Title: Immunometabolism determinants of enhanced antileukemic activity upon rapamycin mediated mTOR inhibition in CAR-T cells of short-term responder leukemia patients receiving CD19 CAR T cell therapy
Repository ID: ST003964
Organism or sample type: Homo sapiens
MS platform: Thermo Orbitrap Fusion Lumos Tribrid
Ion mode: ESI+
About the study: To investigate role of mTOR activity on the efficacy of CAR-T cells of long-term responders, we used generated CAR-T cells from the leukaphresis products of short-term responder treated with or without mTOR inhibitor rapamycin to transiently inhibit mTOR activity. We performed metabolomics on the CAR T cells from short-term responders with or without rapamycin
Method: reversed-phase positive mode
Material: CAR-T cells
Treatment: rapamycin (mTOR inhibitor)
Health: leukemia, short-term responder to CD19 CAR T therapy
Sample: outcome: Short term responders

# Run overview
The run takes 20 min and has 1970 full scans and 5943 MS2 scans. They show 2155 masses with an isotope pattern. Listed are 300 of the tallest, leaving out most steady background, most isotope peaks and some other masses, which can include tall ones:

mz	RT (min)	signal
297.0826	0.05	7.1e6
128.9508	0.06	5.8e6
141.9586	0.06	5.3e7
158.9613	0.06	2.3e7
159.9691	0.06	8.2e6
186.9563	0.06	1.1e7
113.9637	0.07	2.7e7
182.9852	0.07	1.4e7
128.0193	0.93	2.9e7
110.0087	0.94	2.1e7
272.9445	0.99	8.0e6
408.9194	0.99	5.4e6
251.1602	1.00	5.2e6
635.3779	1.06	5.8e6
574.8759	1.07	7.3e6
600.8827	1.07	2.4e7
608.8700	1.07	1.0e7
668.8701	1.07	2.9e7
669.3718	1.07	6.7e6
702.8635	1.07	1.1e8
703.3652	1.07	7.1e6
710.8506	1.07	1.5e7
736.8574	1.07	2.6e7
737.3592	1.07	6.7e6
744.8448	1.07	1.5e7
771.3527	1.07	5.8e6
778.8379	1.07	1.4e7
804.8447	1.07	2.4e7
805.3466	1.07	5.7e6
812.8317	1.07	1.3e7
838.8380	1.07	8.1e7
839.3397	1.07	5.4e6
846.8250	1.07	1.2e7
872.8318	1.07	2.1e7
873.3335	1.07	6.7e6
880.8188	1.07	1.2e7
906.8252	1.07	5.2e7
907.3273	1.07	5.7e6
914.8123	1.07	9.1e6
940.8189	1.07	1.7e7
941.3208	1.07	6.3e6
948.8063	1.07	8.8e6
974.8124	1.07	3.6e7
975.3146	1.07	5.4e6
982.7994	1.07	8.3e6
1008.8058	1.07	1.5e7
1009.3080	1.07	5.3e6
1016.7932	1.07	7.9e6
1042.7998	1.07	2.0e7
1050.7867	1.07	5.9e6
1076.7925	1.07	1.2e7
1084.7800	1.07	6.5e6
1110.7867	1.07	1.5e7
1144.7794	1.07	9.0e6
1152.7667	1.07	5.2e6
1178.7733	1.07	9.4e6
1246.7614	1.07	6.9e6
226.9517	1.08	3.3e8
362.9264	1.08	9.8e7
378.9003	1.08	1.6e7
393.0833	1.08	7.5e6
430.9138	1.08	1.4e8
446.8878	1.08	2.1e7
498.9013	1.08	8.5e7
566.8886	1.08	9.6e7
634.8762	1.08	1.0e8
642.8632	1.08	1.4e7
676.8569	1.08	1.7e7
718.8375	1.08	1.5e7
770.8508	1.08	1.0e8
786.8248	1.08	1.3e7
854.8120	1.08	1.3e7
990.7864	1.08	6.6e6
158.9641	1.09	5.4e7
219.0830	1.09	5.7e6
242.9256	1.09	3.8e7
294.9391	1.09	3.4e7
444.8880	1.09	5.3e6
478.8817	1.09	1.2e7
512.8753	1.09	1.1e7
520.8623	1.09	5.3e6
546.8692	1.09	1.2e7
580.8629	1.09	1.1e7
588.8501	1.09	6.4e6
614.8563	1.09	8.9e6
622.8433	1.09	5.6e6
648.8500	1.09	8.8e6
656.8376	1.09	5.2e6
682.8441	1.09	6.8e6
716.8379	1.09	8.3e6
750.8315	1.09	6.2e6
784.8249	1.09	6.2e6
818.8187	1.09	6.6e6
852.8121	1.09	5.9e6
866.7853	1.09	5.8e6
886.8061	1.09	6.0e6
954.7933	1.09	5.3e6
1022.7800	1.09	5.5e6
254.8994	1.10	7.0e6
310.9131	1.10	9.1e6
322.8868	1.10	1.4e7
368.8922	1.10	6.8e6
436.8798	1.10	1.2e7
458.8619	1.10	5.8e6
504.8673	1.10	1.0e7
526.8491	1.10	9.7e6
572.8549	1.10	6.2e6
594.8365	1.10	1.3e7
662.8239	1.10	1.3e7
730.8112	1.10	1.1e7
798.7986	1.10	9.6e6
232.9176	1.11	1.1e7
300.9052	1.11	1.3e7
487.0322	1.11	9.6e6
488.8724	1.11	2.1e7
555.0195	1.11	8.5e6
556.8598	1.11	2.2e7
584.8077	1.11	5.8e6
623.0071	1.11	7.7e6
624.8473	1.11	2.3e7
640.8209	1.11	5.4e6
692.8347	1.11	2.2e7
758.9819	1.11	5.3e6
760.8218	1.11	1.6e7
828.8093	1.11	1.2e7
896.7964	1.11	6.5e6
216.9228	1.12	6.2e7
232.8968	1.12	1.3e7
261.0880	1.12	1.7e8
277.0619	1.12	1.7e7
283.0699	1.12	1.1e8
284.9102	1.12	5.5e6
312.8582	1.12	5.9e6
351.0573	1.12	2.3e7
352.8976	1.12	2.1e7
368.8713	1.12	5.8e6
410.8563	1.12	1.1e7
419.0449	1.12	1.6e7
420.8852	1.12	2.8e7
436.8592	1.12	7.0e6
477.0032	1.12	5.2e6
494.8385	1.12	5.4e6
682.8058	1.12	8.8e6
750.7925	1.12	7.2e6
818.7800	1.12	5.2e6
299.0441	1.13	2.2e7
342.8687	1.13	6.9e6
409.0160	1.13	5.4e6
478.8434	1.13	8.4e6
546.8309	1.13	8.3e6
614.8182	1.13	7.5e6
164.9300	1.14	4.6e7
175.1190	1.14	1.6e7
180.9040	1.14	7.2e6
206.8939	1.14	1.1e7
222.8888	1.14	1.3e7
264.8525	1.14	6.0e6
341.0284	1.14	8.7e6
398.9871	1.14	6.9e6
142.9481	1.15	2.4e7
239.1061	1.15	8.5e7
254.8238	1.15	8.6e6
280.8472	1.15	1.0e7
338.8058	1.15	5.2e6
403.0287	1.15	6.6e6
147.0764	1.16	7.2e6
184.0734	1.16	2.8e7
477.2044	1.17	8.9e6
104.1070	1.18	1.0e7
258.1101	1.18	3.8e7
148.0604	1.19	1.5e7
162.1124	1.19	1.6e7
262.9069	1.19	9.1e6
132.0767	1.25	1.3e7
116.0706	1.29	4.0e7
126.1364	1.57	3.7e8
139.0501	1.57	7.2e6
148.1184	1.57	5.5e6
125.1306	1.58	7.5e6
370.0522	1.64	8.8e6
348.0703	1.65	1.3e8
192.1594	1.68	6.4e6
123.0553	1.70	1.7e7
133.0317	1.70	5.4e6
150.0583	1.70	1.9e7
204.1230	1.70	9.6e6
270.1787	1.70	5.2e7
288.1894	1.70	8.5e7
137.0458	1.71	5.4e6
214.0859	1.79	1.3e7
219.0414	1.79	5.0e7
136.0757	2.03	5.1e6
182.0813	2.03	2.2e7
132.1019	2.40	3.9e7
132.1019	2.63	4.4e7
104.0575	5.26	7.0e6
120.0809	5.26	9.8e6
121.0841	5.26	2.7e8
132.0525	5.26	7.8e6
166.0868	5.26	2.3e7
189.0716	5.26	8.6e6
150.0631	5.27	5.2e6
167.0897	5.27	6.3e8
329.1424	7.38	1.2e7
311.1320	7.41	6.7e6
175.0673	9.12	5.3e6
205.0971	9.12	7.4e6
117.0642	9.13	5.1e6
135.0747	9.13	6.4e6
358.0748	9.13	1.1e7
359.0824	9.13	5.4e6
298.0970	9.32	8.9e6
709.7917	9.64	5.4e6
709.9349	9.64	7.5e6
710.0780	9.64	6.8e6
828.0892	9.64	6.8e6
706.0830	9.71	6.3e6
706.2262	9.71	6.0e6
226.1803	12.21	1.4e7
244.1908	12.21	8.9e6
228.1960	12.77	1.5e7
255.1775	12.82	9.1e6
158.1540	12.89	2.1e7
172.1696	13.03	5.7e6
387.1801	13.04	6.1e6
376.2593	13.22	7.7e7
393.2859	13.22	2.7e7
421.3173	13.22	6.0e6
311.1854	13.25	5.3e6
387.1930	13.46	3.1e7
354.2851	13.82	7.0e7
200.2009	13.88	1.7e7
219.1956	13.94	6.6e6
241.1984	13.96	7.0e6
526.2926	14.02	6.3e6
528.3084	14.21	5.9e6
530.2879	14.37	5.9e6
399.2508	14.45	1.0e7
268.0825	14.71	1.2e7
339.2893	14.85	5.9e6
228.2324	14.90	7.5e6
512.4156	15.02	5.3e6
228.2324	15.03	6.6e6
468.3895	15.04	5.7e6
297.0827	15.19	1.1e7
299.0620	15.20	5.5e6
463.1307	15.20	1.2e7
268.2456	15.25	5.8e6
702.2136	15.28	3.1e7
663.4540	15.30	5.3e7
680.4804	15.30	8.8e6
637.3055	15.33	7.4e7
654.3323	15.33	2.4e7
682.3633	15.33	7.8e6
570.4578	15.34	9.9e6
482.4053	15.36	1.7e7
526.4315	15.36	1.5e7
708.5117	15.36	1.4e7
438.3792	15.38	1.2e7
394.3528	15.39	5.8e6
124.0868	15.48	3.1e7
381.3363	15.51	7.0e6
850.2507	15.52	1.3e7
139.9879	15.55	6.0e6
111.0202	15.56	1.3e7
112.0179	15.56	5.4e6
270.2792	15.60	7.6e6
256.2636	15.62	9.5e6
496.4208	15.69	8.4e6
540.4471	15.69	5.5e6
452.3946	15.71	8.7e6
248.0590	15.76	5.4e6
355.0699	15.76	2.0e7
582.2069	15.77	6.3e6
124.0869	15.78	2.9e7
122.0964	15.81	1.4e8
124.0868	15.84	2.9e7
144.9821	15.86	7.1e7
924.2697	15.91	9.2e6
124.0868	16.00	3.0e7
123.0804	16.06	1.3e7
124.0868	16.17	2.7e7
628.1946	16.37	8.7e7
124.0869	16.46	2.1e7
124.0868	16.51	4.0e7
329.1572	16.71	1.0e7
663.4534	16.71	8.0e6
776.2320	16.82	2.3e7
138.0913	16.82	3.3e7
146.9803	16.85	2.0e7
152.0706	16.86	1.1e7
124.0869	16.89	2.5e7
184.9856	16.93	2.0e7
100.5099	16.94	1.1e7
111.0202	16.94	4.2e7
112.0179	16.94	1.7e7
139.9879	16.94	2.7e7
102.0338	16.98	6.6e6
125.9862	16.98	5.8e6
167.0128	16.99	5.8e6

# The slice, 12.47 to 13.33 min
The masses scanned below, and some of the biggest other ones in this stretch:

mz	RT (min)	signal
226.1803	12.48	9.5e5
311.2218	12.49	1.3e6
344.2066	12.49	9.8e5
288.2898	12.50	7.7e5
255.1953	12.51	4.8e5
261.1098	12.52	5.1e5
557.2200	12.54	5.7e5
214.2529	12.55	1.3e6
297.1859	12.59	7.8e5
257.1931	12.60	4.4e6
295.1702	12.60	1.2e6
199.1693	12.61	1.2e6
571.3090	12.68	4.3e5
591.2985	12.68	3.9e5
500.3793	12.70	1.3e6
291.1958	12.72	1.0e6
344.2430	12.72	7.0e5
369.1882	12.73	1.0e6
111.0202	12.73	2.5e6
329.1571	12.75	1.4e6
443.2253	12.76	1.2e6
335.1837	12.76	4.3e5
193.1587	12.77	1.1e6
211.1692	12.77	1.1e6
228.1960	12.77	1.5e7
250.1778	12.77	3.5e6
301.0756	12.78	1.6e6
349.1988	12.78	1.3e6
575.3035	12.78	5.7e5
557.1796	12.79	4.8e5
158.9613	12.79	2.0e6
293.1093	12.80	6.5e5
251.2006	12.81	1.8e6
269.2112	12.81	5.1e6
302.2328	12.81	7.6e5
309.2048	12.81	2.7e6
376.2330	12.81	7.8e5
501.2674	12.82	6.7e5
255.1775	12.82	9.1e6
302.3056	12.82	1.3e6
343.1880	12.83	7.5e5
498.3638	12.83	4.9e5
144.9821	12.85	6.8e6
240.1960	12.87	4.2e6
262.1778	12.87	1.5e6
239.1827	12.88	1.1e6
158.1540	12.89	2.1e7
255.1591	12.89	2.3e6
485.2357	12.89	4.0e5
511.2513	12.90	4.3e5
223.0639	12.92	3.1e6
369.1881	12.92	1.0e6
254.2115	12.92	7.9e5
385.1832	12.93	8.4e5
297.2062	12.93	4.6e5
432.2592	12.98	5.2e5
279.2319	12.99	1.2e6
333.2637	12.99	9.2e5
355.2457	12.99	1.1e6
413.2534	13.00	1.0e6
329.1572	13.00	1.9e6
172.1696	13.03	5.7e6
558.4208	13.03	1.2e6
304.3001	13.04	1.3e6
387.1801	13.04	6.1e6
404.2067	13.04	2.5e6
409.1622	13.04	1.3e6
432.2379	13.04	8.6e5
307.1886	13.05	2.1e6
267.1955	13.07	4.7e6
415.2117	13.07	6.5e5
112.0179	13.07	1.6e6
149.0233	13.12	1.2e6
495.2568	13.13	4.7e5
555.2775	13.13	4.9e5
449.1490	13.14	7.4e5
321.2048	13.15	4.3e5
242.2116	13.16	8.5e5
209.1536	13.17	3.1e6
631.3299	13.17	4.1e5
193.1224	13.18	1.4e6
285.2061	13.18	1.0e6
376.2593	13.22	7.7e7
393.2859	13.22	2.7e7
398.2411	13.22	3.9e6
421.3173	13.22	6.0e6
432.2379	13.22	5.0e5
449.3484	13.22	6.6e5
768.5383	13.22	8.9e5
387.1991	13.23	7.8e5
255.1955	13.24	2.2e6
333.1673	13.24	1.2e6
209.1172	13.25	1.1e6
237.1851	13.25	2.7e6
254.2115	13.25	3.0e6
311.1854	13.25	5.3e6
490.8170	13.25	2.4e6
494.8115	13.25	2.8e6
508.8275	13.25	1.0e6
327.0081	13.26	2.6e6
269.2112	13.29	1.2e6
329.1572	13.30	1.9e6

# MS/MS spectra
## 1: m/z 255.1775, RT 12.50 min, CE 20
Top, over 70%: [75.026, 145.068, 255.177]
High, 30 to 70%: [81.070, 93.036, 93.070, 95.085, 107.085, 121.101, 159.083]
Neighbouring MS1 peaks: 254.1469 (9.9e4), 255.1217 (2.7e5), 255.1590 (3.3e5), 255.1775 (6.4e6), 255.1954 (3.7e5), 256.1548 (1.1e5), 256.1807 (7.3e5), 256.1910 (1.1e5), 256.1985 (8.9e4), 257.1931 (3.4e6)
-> Tentative formulas, best first: C15H27OS+ 0.82. Assuming C15H27OS+: peaks explained: 159.083 C8H15OS+, 145.068 C7H13OS+, 121.101 C9H13+, 107.085 C8H11+, 95.085 C7H11+, 93.070 C7H9+, 93.036 C3H9OS+, 81.070 C6H9+, 75.026 C3H7S+. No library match.

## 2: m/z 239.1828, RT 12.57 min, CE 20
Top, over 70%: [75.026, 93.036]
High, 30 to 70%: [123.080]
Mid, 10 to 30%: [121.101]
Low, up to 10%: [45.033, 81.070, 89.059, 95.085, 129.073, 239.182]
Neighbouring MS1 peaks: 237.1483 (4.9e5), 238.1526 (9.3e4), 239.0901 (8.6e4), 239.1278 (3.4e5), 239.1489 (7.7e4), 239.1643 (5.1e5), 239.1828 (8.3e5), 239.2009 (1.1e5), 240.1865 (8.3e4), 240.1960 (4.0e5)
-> Small ions: 121.101 C9H13+, 95.085 C7H11+, 81.070 C6H9+. Formula: undetermined. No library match. The spectrum may be mixed.

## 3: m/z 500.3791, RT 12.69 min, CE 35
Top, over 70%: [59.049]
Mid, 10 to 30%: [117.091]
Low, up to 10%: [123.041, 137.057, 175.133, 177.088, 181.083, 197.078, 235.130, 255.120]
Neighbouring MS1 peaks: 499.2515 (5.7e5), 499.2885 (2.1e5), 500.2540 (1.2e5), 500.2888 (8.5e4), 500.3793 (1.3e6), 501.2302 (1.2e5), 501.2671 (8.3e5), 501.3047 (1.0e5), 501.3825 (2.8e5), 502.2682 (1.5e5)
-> [M+NH4]+ of C24H50O9, probably PPG (8), CC(O)COC(C)COC(C)COC(C)COC(C)COC(C)COC(C)COC(C)CO. Confidence 0.86. Class: Organooxygen compounds.
Chance of each structure for C24H50O9 [M+NH4]+:
  PPG (8), CC(O)COC(C)COC(C)COC(C)COC(C)COC(C)COC(C)COC(C)CO, p=0.86
  none of these, p=0.14
Peak assignments:
  59.049: C3H7O+
  117.091: C6H13O2+
  175.133: C9H19O3+

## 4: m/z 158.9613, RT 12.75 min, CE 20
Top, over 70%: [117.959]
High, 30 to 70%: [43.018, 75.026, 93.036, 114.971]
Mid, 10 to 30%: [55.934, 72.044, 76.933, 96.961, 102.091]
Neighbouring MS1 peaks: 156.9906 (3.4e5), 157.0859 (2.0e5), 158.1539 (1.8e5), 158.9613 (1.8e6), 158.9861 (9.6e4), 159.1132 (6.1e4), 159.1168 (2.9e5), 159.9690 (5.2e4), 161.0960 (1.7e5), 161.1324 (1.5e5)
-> Likely salt cluster ion. This scan alone may not settle the call. Confidence 0.95.

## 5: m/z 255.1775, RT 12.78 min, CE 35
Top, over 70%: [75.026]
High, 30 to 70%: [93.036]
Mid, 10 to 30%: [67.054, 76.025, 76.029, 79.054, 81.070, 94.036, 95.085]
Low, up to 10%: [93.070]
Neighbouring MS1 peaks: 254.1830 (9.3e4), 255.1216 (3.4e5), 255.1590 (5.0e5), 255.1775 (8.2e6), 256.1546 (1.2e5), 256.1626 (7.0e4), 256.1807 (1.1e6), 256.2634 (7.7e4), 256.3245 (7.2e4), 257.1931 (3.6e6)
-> Tentative formulas, best first: C15H27OS+ 0.53. Assuming C15H27OS+: assigned ions: 95.085 C7H11+, 93.070 C7H9+, 93.036 C3H9OS+, 81.070 C6H9+, 79.054 C6H7+, 75.026 C3H7S+, 67.054 C5H7+. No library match.

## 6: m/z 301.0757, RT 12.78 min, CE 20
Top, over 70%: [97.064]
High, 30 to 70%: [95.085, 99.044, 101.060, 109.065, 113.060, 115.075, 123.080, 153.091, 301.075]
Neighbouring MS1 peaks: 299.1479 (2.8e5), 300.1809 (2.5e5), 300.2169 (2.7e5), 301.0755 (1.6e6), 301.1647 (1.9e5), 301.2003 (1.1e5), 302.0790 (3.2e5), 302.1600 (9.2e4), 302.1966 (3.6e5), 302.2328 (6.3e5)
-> Ion formula C18H15NaOP+; adduct and structure open. Another ion of the same compound would help confirm this. Much of the strong signal is not assigned to this ion.

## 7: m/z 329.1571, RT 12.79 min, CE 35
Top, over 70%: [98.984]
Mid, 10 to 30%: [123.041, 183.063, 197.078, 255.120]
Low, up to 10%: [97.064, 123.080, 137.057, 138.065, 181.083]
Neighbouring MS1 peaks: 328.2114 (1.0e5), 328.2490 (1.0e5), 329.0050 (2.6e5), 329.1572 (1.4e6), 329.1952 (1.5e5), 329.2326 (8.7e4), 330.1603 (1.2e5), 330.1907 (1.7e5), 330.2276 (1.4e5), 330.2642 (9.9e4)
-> Best ion formula, uncertain: C14H26NaO7+. This spectrum alone may not be enough to confirm it. Confidence 0.58.
Peak assignments:
  97.064: C6H9O+
  123.041: C5H8NaO2+
  123.080: C8H11O+
  137.057: C6H10NaO2+
  181.083: C8H14NaO3+
  183.063: C7H12NaO4+
  197.078: C8H14NaO4+
  255.120: C11H20NaO5+ (loss of C3H6O2)

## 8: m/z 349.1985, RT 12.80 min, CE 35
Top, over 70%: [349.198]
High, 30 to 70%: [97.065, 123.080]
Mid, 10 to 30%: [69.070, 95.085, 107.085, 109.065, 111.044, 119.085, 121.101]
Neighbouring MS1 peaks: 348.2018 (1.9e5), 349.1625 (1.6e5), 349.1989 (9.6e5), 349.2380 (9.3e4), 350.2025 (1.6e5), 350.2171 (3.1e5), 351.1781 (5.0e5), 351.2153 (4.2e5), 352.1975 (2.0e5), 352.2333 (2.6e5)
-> Best ion formula, uncertain: C18H30NaO5+. This spectrum alone may not be enough to confirm it. Confidence 0.74.
Peak assignments:
  69.070: C5H9+
  95.085: C7H11+
  97.065: C6H9O+
  107.085: C8H11+
  109.065: C7H9O+
  111.044: C6H7O2+
  119.085: C9H11+
  121.101: C9H13+
  123.080: C8H11O+
  349.198: C18H30NaO5+ (precursor)

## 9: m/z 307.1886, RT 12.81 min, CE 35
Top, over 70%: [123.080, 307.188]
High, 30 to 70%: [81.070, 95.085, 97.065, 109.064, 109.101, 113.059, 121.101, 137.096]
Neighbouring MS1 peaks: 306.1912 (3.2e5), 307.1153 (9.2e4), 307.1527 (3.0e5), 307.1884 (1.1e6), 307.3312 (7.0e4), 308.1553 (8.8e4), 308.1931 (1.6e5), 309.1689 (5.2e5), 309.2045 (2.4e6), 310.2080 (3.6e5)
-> Small ions: 137.096 C9H13O+, 123.080 C8H11O+, 121.101 C9H13+, 113.059 C6H9O2+, 109.101 C8H13+, 109.064 C7H9O+, 97.065 C6H9O+, 95.085 C7H11+, 81.070 C6H9+. Tentative formulas, best first: C16H28NaO4+ 0.13. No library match.

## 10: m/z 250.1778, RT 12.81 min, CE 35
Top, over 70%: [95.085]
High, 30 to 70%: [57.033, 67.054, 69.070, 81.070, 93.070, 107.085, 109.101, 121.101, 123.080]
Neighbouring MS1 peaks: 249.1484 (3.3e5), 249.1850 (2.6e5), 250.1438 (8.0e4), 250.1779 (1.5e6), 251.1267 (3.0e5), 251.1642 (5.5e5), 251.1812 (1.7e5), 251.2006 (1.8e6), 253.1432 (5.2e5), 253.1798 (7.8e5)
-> Likely formula C13H25NO2 ([M+Na]+, ion C13H25NNaO2+). Another ion of the same compound would help confirm this. Confidence 0.80.
Peak assignments:
  57.033: C3H5O+
  67.054: C5H7+
  69.070: C5H9+
  81.070: C6H9+
  93.070: C7H9+
  95.085: C7H11+
  107.085: C8H11+
  109.101: C8H13+
  121.101: C9H13+
  123.080: C8H11O+

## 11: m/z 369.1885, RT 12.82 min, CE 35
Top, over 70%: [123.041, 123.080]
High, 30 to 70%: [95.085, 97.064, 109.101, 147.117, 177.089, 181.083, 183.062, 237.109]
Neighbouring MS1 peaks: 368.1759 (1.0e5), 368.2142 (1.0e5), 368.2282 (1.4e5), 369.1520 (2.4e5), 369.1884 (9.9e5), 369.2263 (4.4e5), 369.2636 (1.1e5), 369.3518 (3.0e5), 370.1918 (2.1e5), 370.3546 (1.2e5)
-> Likely formula C17H30O7 ([M+Na]+, ion C17H30NaO7+). Confidence 0.85. The spectrum may be mixed.
Peak assignments:
  95.085: C7H11+
  97.064: C6H9O+
  109.101: C8H13+
  123.041: C5H8NaO2+
  123.080: C8H11O+
  147.117: C11H15+
  177.089: C9H14NaO2+
  181.083: C8H14NaO3+
  183.062: C7H12NaO4+
  237.109: C11H18NaO4+

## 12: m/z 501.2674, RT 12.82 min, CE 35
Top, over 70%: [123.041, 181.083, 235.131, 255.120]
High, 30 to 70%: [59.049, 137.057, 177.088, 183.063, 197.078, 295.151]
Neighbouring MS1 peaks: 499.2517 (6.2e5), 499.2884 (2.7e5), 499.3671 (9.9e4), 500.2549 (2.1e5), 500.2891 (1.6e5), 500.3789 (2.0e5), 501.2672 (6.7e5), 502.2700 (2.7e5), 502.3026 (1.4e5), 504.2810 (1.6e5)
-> Best ion formula, uncertain: C23H42NaO10+. Confidence 0.61.
Peak assignments:
  59.049: C3H7O+
  123.041: C5H8NaO2+
  137.057: C6H10NaO2+
  177.088: C9H14NaO2+
  181.083: C8H14NaO3+
  183.063: C7H12NaO4+
  197.078: C8H14NaO4+
  235.131: C12H20NaO3+
  255.120: C11H20NaO5+
  295.151: C14H24NaO5+

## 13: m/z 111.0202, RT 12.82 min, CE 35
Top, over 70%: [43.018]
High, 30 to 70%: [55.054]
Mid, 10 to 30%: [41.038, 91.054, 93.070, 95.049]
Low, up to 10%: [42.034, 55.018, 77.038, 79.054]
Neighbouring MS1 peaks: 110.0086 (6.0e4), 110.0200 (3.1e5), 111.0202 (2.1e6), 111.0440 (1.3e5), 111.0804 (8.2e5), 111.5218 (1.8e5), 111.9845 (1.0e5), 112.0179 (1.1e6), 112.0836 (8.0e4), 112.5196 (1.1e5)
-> Small ions: 55.018 C3H3O+, 43.018 C2H3O+. Formula: undetermined. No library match.

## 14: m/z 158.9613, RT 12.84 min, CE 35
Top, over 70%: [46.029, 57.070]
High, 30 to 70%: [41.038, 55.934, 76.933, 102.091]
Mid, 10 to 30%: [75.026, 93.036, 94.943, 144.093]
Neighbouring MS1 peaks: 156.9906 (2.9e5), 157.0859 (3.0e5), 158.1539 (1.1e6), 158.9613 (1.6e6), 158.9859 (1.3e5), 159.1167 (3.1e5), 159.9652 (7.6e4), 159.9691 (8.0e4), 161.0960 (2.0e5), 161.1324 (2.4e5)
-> Likely salt cluster ion. This scan alone may not settle the call. Confidence 0.95.

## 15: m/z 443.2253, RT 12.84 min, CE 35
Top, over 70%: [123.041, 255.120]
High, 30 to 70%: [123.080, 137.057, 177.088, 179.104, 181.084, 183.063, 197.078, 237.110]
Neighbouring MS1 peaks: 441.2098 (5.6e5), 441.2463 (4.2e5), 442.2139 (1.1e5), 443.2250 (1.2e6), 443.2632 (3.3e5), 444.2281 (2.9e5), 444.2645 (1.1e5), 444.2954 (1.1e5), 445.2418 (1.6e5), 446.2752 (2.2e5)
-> Likely formula C20H36O9 ([M+Na]+, ion C20H36NaO9+). Confidence 0.72.
Peak assignments:
  123.041: C5H8NaO2+
  123.080: C8H11O+
  137.057: C6H10NaO2+
  177.088: C9H14NaO2+
  179.104: C9H16NaO2+
  181.084: C8H14NaO3+
  183.063: C7H12NaO4+
  197.078: C8H14NaO4+
  237.110: C11H18NaO4+
  255.120: C11H20NaO5+

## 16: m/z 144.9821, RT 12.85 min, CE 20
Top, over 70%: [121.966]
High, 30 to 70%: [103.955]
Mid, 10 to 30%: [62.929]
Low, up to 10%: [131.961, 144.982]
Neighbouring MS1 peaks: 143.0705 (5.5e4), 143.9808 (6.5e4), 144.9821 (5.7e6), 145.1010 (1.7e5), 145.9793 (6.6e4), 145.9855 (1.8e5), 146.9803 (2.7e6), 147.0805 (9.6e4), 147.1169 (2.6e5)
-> Likely inorganic or metal-containing ion. Confidence 0.80.

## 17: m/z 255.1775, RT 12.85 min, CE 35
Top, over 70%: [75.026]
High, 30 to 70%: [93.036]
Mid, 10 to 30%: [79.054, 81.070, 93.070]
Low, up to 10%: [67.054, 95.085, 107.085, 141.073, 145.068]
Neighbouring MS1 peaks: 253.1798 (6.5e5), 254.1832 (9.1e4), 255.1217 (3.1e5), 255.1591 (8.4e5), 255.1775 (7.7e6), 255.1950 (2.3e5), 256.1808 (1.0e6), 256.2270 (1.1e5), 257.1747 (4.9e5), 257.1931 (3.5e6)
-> Tentative formulas, best first: C15H27OS+ 0.86. Assuming C15H27OS+: fragments: 145.068 C7H13OS+, 141.073 C8H13S+, 107.085 C8H11+, 95.085 C7H11+, 93.070 C7H9+, 93.036 C3H9OS+, 81.070 C6H9+, 79.054 C6H7+, 75.026 C3H7S+, 67.054 C5H7+. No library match.

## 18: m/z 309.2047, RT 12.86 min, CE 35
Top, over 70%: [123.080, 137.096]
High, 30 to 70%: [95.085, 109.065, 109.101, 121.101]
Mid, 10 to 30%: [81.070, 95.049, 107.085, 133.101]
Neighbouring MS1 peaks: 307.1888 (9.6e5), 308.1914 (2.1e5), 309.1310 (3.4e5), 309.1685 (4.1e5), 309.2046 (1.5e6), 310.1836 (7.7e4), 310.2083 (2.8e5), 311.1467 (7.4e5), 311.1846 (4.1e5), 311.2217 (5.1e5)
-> Small ions: 137.096 C9H13O+, 133.101 C10H13+, 123.080 C8H11O+, 121.101 C9H13+, 109.101 C8H13+, 109.065 C7H9O+, 107.085 C8H11+, 95.085 C7H11+, 95.049 C6H7O+, 81.070 C6H9+. Formula: undetermined. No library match.

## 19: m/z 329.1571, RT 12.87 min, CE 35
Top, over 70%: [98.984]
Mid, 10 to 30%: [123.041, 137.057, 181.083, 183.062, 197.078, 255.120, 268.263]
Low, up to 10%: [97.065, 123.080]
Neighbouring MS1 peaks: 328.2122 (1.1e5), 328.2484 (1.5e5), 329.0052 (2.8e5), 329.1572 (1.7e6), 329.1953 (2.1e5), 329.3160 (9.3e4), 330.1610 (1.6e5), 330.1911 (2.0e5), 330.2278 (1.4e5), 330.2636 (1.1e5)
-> Best ion formula, uncertain: C14H26NaO7+. This spectrum alone may not be enough to confirm it. Confidence 0.54.
Peak assignments:
  97.065: C6H9O+
  123.041: C5H8NaO2+
  123.080: C8H11O+
  137.057: C6H10NaO2+
  181.083: C8H14NaO3+
  183.062: C7H12NaO4+
  197.078: C8H14NaO4+
  255.120: C11H20NaO5+ (loss of C3H6O2)

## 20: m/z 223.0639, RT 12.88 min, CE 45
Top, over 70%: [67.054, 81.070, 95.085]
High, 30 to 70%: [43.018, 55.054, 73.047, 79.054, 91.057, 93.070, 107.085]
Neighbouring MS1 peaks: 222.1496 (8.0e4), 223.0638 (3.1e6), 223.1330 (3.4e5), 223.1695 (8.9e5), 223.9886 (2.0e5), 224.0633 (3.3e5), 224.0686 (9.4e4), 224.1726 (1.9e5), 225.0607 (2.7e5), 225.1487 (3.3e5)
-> Small ions: 107.085 C8H11+, 95.085 C7H11+, 93.070 C7H9+, 81.070 C6H9+, 79.054 C6H7+, 67.054 C5H7+, 55.054 C4H7+, 43.018 C2H3O+. Formula: undetermined. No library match.

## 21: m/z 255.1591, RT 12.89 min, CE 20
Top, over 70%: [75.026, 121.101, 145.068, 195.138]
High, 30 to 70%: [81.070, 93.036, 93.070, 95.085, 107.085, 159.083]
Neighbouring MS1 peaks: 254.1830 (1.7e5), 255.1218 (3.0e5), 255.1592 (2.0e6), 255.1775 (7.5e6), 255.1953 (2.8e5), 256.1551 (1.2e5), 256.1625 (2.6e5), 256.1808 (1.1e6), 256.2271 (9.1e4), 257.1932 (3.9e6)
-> Best ion formula, uncertain: C14H23O4+. Confidence 0.55. The spectrum may be mixed.
Chance of each structure for C14H22O4 [M+H]+:
  CC(=O)OC=C(C)C1CCC(C)C1COC(C)=O, p=0.07
  CC(=O)OCC1C(C)C=CC(C)C1COC(C)=O, p=0.03
  none of these, p=0.90
Peak assignments:
  81.070: C6H9+
  93.070: C7H9+
  95.085: C7H11+
  107.085: C8H11+
  121.101: C9H13+
  195.138: C12H19O2+ (loss of C2H4O2)

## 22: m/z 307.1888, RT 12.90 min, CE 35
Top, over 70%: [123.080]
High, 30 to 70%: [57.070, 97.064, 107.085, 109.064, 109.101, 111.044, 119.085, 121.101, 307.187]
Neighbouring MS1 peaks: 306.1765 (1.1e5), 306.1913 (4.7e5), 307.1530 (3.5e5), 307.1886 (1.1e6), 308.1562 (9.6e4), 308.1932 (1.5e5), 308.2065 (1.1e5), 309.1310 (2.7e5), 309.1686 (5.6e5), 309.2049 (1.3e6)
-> Small ions: 123.080 C8H11O+, 121.101 C9H13+, 119.085 C9H11+, 111.044 C6H7O2+, 109.101 C8H13+, 109.064 C7H9O+, 107.085 C8H11+, 97.064 C6H9O+, 57.070 C4H9+. Tentative formulas, best first: C16H28NaO4+ 0.11. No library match.

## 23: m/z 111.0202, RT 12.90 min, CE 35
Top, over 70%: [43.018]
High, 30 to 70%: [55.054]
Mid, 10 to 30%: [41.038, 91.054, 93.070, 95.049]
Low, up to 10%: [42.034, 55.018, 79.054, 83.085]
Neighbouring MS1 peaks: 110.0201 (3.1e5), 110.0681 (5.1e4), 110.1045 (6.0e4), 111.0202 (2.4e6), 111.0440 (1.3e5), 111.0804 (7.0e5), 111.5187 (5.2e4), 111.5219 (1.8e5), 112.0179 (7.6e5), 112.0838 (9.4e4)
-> Small ions: 55.018 C3H3O+, 43.018 C2H3O+. Formula: undetermined. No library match.

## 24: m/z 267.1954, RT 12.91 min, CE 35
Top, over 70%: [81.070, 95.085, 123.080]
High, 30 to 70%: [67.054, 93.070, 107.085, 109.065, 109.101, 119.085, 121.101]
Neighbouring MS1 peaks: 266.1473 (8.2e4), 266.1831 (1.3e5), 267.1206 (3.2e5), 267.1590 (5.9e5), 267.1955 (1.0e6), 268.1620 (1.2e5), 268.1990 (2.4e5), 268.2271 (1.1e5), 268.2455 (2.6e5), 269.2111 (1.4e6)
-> Best ion formula, uncertain: C16H27O3+. This scan alone may not settle the call. Confidence 0.84.
Peak assignments:
  67.054: C5H7+
  81.070: C6H9+
  93.070: C7H9+
  95.085: C7H11+
  107.085: C8H11+
  109.065: C7H9O+
  109.101: C8H13+
  119.085: C9H11+
  121.101: C9H13+
  123.080: C8H11O+

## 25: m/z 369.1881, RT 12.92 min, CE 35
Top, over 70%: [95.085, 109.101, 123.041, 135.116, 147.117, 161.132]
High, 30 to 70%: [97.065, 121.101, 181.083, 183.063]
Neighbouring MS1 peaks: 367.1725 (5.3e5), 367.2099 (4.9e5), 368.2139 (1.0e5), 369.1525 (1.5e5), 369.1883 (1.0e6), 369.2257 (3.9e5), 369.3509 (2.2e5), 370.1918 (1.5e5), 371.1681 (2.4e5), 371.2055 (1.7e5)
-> Likely formula C17H30O7 ([M+Na]+, ion C17H30NaO7+). This scan alone may not settle the call. Confidence 0.83.
Peak assignments:
  95.085: C7H11+
  97.065: C6H9O+
  109.101: C8H13+
  121.101: C9H13+
  123.041: C5H8NaO2+
  135.116: C10H15+
  147.117: C11H15+
  161.132: C12H17+
  181.083: C8H14NaO3+
  183.063: C7H12NaO4+

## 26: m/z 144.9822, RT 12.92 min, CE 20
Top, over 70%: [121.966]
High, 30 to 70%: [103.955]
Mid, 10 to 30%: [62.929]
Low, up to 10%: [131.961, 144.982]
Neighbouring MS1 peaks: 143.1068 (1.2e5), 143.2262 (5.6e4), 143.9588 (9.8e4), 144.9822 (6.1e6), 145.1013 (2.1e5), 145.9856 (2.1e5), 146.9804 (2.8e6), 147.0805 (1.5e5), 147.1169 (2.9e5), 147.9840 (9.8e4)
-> Likely inorganic or metal-containing ion. Confidence 0.80.

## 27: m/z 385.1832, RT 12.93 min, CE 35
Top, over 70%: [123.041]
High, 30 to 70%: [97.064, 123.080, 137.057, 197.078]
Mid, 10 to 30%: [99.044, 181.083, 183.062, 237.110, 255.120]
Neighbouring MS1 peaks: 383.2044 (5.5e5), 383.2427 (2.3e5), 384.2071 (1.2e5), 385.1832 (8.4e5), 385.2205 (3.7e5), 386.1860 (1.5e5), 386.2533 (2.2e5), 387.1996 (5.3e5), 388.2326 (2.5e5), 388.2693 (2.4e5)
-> Best ion formula, uncertain: C17H30NaO8+. Confidence 0.62.
Peak assignments:
  97.064: C6H9O+
  99.044: C5H7O2+
  123.041: C5H8NaO2+
  123.080: C8H11O+
  137.057: C6H10NaO2+
  181.083: C8H14NaO3+
  183.062: C7H12NaO4+
  197.078: C8H14NaO4+
  237.110: C11H18NaO4+
  255.120: C11H20NaO5+

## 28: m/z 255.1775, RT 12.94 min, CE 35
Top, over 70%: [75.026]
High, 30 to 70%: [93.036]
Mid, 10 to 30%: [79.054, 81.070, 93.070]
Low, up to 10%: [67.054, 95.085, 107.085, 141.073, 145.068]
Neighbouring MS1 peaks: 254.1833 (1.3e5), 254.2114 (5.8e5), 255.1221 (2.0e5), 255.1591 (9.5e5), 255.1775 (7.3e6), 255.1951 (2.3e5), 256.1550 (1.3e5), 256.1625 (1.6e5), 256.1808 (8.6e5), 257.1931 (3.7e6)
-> Tentative formulas, best first: C15H27OS+ 0.88. Assuming C15H27OS+: assigned ions: 145.068 C7H13OS+, 141.073 C8H13S+, 107.085 C8H11+, 95.085 C7H11+, 93.070 C7H9+, 93.036 C3H9OS+, 81.070 C6H9+, 79.054 C6H7+, 75.026 C3H7S+, 67.054 C5H7+. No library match.

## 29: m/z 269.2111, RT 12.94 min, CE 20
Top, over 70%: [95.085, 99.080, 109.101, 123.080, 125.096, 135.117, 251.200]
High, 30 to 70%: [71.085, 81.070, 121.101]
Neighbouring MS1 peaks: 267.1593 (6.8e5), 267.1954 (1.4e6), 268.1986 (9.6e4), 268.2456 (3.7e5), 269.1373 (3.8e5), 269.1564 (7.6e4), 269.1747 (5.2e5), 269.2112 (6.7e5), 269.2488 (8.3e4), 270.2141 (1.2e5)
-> Likely formula C16H28O3 ([M+H]+, ion C16H29O3+). Confidence 0.82. The spectrum may be mixed.
Chance of each structure for C16H28O3 [M+H]+:
  COC(C)(C)CCCC(C)CC=CC(C)=CC(=O)O, p=0.18
  none of these, p=0.82
Peak assignments:
  71.085: C5H11+
  81.070: C6H9+
  95.085: C7H11+
  99.080: C6H11O+
  109.101: C8H13+
  121.101: C9H13+
  123.080: C8H11O+
  125.096: C8H13O+
  135.117: C10H15+
  251.200: C16H27O2+ (loss of H2O)

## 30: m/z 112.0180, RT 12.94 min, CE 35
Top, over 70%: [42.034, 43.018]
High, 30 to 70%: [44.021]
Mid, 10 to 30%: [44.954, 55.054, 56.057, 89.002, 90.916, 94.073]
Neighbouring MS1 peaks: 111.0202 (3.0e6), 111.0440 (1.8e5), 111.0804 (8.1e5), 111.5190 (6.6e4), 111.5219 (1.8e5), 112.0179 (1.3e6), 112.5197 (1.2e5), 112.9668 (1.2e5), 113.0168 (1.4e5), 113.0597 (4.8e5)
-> Formula: undetermined. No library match.

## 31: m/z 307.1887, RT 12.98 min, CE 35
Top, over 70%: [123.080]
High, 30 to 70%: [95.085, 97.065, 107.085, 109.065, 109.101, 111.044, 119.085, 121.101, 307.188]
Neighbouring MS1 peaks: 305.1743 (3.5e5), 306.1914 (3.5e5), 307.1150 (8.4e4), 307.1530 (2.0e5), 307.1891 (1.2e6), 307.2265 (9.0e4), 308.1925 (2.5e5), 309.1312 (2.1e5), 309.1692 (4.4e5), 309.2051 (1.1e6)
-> Best ion formula, uncertain: C16H28NaO4+. Another ion of the same compound would help confirm this. Confidence 0.79.
Peak assignments:
  95.085: C7H11+
  97.065: C6H9O+
  107.085: C8H11+
  109.065: C7H9O+
  109.101: C8H13+
  111.044: C6H7O2+
  119.085: C9H11+
  121.101: C9H13+
  123.080: C8H11O+
  307.188: C16H28NaO4+ (precursor)

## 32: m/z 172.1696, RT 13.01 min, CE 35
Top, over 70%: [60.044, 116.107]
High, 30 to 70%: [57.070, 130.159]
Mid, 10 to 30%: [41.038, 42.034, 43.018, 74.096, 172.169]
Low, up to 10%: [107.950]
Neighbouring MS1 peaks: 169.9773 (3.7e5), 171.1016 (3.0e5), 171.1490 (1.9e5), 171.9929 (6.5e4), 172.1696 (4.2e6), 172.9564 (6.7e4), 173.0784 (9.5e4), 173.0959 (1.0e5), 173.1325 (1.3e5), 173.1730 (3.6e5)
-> Tentatively N,N-Dibutylacetamide, CCCCN(CCCC)C(C)=O (C10H21NO, [M+H]+). Confidence 0.69.
Chance of each structure for C10H21NO [M+H]+:
  N,N-Dibutylacetamide, CCCCN(CCCC)C(C)=O, p=0.69
  none of these, p=0.31
Peak assignments:
  41.038: C3H5+
  42.034: C2H4N+
  43.018: C2H3O+
  57.070: C4H9+
  60.044: C2H6NO+
  74.096: C4H12N+ (loss of C6H10O)
  116.107: C6H14NO+ (loss of C4H8)
  130.159: C8H20N+ (loss of C2H2O)
  172.169: C10H22NO+ (precursor)

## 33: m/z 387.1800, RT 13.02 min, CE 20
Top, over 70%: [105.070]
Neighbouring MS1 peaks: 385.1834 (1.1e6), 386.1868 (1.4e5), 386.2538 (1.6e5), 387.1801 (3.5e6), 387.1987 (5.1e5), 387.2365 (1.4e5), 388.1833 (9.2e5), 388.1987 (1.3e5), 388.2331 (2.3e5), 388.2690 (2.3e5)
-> Tentatively Cc1ccc(C2OC3COC(c4ccc(C)cc4)OC3C(C(O)CO)O2)cc1 (C22H26O6, [M+H]+). Confidence 0.51.
Chance of each structure for C22H26O6 [M+H]+:
  Cc1ccc(C2OC3COC(c4ccc(C)cc4)OC3C(C(O)CO)O2)cc1, p=0.51
  Cc1ccc(C2OCC(C3OC(c4ccc(C)cc4)OC3C(O)CO)O2)cc1, p=0.05
  Cc1ccc(C2OCC(C(O)C(O)C3COC(c4ccc(C)cc4)O3)O2)cc1, p=0.04
  none of these, p=0.40
Peak assignments:
  105.070: C8H9+

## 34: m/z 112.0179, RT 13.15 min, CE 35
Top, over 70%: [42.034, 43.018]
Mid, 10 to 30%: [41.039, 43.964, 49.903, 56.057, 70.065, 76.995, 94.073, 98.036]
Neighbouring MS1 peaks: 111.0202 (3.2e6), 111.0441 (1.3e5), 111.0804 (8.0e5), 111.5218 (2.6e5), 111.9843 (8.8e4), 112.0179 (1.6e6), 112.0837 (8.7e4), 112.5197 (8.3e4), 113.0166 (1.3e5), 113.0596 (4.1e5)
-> Formula: undetermined. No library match.

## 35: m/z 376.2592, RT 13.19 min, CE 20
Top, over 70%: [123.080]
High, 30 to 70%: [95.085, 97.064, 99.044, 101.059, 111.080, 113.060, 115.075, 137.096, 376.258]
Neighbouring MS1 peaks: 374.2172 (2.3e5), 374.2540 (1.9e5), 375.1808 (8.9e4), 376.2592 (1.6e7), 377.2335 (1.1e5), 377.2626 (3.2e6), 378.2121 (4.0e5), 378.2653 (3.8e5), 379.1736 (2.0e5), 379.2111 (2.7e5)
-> Likely formula C21H33N3O3 ([M+H]+, ion C21H34N3O3+). This scan alone may not settle the call. Confidence 0.84.
Chance of each structure for C21H33N3O3 [M+H]+:
  CC(C)(C)C(=O)Nc1cc(NC(=O)C(C)(C)C)cc(NC(=O)C(C)(C)C)c1, p=0.42
  CC(C)(C)C(=O)Nc1ccc(NC(=O)C(C)(C)C)c(NC(=O)C(C)(C)C)c1, p=0.05
  CC(C)(C)C(=O)Nc1cccc(NC(=O)C(C)(C)C)c1NC(=O)C(C)(C)C, p=0.04
  CC(C)CC(=O)Nc1cc(NC(=O)C(C)(C)C)cc(NC(=O)C(C)(C)C)c1, p=0.04
  N-[3,5-bis(2-methylbutanoylamino)phenyl]-2-methylbutanamide, CCC(C)C(=O)Nc1cc(NC(=O)C(C)CC)cc(NC(=O)C(C)CC)c1, p=0.03
  none of these, p=0.42
Peak assignments:
  95.085: C7H11+
  97.064: C6H9O+
  99.044: C5H7O2+
  101.059: C5H9O2+
  111.080: C7H11O+
  113.060: C6H9O2+
  115.075: C6H11O2+
  123.080: C8H11O+
  137.096: C9H13O+
  376.258: C21H34N3O3+ (precursor)

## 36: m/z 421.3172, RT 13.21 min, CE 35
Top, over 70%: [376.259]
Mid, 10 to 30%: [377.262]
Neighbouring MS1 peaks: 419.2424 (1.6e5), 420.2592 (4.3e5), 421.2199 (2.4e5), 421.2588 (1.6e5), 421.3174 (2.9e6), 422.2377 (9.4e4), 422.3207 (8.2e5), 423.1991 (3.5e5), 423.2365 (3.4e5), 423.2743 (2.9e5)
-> Best ion formula, uncertain: C23H41N4O3+. This scan alone may not settle the call. Confidence 0.81.
Peak assignments:
  376.259: C21H34N3O3+ (loss of C2H7N)

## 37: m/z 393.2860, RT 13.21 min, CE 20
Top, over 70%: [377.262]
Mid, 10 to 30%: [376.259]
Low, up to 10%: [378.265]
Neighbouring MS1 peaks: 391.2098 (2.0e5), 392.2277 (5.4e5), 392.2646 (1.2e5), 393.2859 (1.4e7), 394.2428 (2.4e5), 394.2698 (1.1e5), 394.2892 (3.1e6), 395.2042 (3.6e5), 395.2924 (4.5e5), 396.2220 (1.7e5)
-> Comes out with scan 35, and together they fit one molecule, C21H33N3O3, as [M+H]+ there and [M+NH4]+ here. So this ion is probably C21H37N4O3+.

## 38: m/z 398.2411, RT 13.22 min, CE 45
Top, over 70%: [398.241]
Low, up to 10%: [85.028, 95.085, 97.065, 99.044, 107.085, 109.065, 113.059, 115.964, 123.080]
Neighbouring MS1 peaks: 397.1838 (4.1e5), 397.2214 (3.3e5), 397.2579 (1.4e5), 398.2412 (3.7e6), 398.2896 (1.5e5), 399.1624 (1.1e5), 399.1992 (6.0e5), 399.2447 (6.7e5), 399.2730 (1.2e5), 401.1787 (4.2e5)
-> Appears at about the same time as scan 35, and together they fit one molecule, C21H33N3O3, as [M+H]+ there and [M+Na]+ here. So this ion is probably C21H33N3NaO3+.
Peak assignments:
  85.028: C4H5O2+
  95.085: C7H11+
  97.065: C6H9O+
  99.044: C5H7O2+
  107.085: C8H11+
  109.065: C7H9O+
  113.059: C6H9O2+
  123.080: C8H11O+
  398.241: C21H33N3NaO3+ (precursor)

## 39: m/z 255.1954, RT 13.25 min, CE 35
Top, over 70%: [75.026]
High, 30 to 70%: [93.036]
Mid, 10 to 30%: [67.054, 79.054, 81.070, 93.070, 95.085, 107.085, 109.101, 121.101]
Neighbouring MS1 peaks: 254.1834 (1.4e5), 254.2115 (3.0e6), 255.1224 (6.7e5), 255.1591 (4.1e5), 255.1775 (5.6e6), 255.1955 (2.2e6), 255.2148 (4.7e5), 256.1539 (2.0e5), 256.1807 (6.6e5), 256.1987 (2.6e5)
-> Best ion formula, uncertain: C15H27O3+. Much of the strong signal is not assigned to this ion. The spectrum may be mixed.

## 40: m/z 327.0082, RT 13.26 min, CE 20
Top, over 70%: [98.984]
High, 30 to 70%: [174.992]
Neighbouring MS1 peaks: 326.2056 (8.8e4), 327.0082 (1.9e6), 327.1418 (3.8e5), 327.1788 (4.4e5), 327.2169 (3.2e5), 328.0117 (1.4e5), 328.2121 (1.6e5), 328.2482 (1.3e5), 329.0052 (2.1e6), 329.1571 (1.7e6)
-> Best ion formula, uncertain: C9H19Cl3O4P+. Confidence 0.80.
Chance of each structure for C9H18Cl3O4P [M+H]+:
  Tris(2-chloropropyl) phosphate, CC(Cl)COP(=O)(OCC(C)Cl)OCC(C)Cl, p=0.19
  Tris(1-chloro-2-propyl)phosphate, CC(CCl)OP(=O)(OC(C)CCl)OC(C)CCl, p=0.17
  bis(1-chloropropan-2-yl) 2-chloropropyl phosphate, CC(Cl)COP(=O)(OC(C)CCl)OC(C)CCl, p=0.06
  1-chloropropan-2-yl bis(2-chloropropyl) phosphate, CC(Cl)COP(=O)(OCC(C)Cl)OC(C)CCl, p=0.04
  Tris(3-chloropropyl) phosphate, O=P(OCCCCl)(OCCCCl)OCCCCl, p=0.04
  none of these, p=0.50

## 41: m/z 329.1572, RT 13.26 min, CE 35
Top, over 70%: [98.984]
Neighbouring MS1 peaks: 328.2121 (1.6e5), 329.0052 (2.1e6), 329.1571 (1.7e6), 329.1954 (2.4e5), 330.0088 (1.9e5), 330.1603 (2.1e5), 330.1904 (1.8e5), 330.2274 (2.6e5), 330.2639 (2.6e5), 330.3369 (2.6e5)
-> Tentative formulas, best first: C14H26NaO7+ 0.57. The first would be C14H26O7 as [M+Na]+. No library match. The spectrum may be mixed.

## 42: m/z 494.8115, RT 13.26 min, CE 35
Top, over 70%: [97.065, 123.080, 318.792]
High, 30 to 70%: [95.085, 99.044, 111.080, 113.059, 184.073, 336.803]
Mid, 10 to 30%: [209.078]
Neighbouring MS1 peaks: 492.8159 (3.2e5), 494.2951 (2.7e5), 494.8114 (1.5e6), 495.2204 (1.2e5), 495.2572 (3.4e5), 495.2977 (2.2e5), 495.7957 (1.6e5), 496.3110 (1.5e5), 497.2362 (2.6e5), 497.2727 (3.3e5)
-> Small ions: 123.080 C8H11O+, 113.059 C6H9O2+, 111.080 C7H11O+, 99.044 C5H7O2+, 97.065 C6H9O+, 95.085 C7H11+. Formula: undetermined. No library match.

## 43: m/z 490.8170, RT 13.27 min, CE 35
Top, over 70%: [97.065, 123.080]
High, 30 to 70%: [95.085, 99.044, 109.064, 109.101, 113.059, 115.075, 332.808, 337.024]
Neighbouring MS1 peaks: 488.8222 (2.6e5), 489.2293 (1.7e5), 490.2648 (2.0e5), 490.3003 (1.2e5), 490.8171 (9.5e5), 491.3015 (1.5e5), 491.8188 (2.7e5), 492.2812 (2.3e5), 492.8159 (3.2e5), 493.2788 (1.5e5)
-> Small ions: 123.080 C8H11O+, 115.075 C6H11O2+, 113.059 C6H9O2+, 109.101 C8H13+, 109.064 C7H9O+, 99.044 C5H7O2+, 97.065 C6H9O+, 95.085 C7H11+. Formula: undetermined. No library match.

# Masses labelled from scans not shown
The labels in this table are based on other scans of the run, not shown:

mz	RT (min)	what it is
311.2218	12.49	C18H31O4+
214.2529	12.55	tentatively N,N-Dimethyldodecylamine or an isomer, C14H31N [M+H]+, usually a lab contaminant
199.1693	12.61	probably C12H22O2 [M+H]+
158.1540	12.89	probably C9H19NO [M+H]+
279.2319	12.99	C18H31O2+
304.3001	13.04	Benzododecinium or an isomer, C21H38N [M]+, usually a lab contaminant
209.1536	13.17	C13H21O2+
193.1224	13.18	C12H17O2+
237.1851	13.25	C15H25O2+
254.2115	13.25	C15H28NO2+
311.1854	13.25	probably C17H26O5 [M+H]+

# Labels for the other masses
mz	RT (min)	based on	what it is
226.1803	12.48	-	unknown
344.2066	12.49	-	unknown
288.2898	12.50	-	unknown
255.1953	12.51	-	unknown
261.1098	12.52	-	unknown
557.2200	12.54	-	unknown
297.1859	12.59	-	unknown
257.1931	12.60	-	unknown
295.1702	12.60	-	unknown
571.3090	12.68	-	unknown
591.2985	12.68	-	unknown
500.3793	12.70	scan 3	likely PPG (8), C24H50O9 [M+NH4]+, usually a lab contaminant
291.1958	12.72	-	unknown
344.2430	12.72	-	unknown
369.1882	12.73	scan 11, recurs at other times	probably C17H30O7 [M+Na]+ (the spectrum may be mixed) (perhaps background, or a peak's tail)
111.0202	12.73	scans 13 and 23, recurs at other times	unknown (perhaps background, or a peak's tail)
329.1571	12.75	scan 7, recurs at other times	tentatively C14H26NaO7+ (perhaps background, or a peak's tail)
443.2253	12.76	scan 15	probably C20H36O9 [M+Na]+
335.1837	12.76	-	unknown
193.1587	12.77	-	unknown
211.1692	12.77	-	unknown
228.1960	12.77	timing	probably [M+H]+ of the molecule that gives 250.1778 (C13H25NO2)
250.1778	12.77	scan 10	probably C13H25NO2 [M+Na]+
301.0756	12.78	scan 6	probably C18H15NaOP+ (the spectrum may be mixed)
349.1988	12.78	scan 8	tentatively C18H30NaO5+
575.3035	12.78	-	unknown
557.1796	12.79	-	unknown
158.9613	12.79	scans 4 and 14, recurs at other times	probably a salt cluster ion (perhaps background, or a peak's tail)
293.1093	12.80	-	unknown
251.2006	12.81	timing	probably [M+H-H2O]+ of the molecule that gives 269.2112 (C16H28O3)
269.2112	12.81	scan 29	probably C16H28O3 [M+H]+ (the spectrum may be mixed)
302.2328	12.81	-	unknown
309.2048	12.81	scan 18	unknown
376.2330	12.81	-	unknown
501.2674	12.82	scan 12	tentatively C23H42NaO10+
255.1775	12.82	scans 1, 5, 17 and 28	unknown
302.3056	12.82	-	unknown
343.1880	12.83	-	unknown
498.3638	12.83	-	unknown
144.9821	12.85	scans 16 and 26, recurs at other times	probably an inorganic or metal-containing ion (perhaps background, or a peak's tail)
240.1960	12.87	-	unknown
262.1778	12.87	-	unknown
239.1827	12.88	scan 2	unknown
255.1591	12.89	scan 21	tentatively C14H23O4+ (the spectrum may be mixed)
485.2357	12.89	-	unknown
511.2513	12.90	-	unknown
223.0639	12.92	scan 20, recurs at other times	unknown (perhaps background, or a peak's tail)
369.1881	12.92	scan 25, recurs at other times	probably C17H30O7 [M+Na]+ (perhaps background, or a peak's tail)
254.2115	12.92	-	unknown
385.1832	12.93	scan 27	tentatively C17H30NaO8+
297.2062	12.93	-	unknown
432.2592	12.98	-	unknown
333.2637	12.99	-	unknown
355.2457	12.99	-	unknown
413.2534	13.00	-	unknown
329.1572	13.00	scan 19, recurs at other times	tentatively C14H26NaO7+ (perhaps background, or a peak's tail)
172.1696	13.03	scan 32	tentatively N,N-Dibutylacetamide, C10H21NO [M+H]+, usually a lab contaminant
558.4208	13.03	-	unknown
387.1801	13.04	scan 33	tentatively Cc1ccc(C2OC3COC(c4ccc(C)cc4)OC3C(C(O)CO)O2)cc1, C22H26O6 [M+H]+
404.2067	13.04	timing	probably [M+NH4]+ of the molecule that gives 387.1801 (C22H26O6)
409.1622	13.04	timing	probably [M+Na]+ of the molecule that gives 387.1801 (C22H26O6)
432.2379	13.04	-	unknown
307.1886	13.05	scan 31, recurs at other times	tentatively C16H28NaO4+ (perhaps background, or a peak's tail)
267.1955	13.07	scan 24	tentatively C16H27O3+
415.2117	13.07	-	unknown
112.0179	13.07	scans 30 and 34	unknown
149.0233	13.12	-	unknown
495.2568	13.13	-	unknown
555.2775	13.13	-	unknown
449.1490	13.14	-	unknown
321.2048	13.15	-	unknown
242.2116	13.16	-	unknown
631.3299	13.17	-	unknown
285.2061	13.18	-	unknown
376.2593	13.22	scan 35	probably C21H33N3O3 [M+H]+
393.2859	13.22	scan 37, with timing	probably [M+NH4]+ of the molecule that gives 376.2593 (C21H33N3O3)
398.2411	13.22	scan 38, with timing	probably [M+Na]+ of the molecule that gives 376.2593 (C21H33N3O3)
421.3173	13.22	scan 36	tentatively C23H41N4O3+
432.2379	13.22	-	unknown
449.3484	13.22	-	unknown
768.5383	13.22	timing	probably [2M+NH4]+ of the molecule that gives 376.2593 (C21H33N3O3)
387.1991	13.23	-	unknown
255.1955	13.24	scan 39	tentatively C15H27O3+ (the spectrum may be mixed)
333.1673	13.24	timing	probably [M+Na]+ of the molecule that gives 311.1854 (C17H26O5)
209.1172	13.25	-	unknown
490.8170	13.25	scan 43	unknown
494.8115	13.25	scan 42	unknown
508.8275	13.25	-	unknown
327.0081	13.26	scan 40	tentatively C9H19Cl3O4P+
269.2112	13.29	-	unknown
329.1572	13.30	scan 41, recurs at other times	unknown (perhaps background, or a peak's tail)

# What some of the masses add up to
- At 12.77 min, 2 masses probably come from one molecule, C13H25NO2: 250.1778 [M+Na]+ and 228.1960 [M+H]+.
- At 12.81 min, 2 masses probably come from one molecule, C16H28O3: 269.2112 [M+H]+ and 251.2006 [M+H-H2O]+.
- At 13.04 min, 3 masses probably come from one molecule, tentatively Cc1ccc(C2OC3COC(c4ccc(C)cc4)OC3C(C(O)CO)O2)cc1 (C22H26O6): 387.1801 [M+H]+, 409.1622 [M+Na]+ and 404.2067 [M+NH4]+.
- At 13.22 min, 4 masses probably come from one molecule, C21H33N3O3: 376.2593 [M+H]+, 398.2411 [M+Na]+, 393.2859 [M+NH4]+ and 768.5383 [2M+NH4]+.
- At 13.25 min, 2 masses probably come from one molecule, C17H26O5: 311.1854 [M+H]+ and 333.1673 [M+Na]+.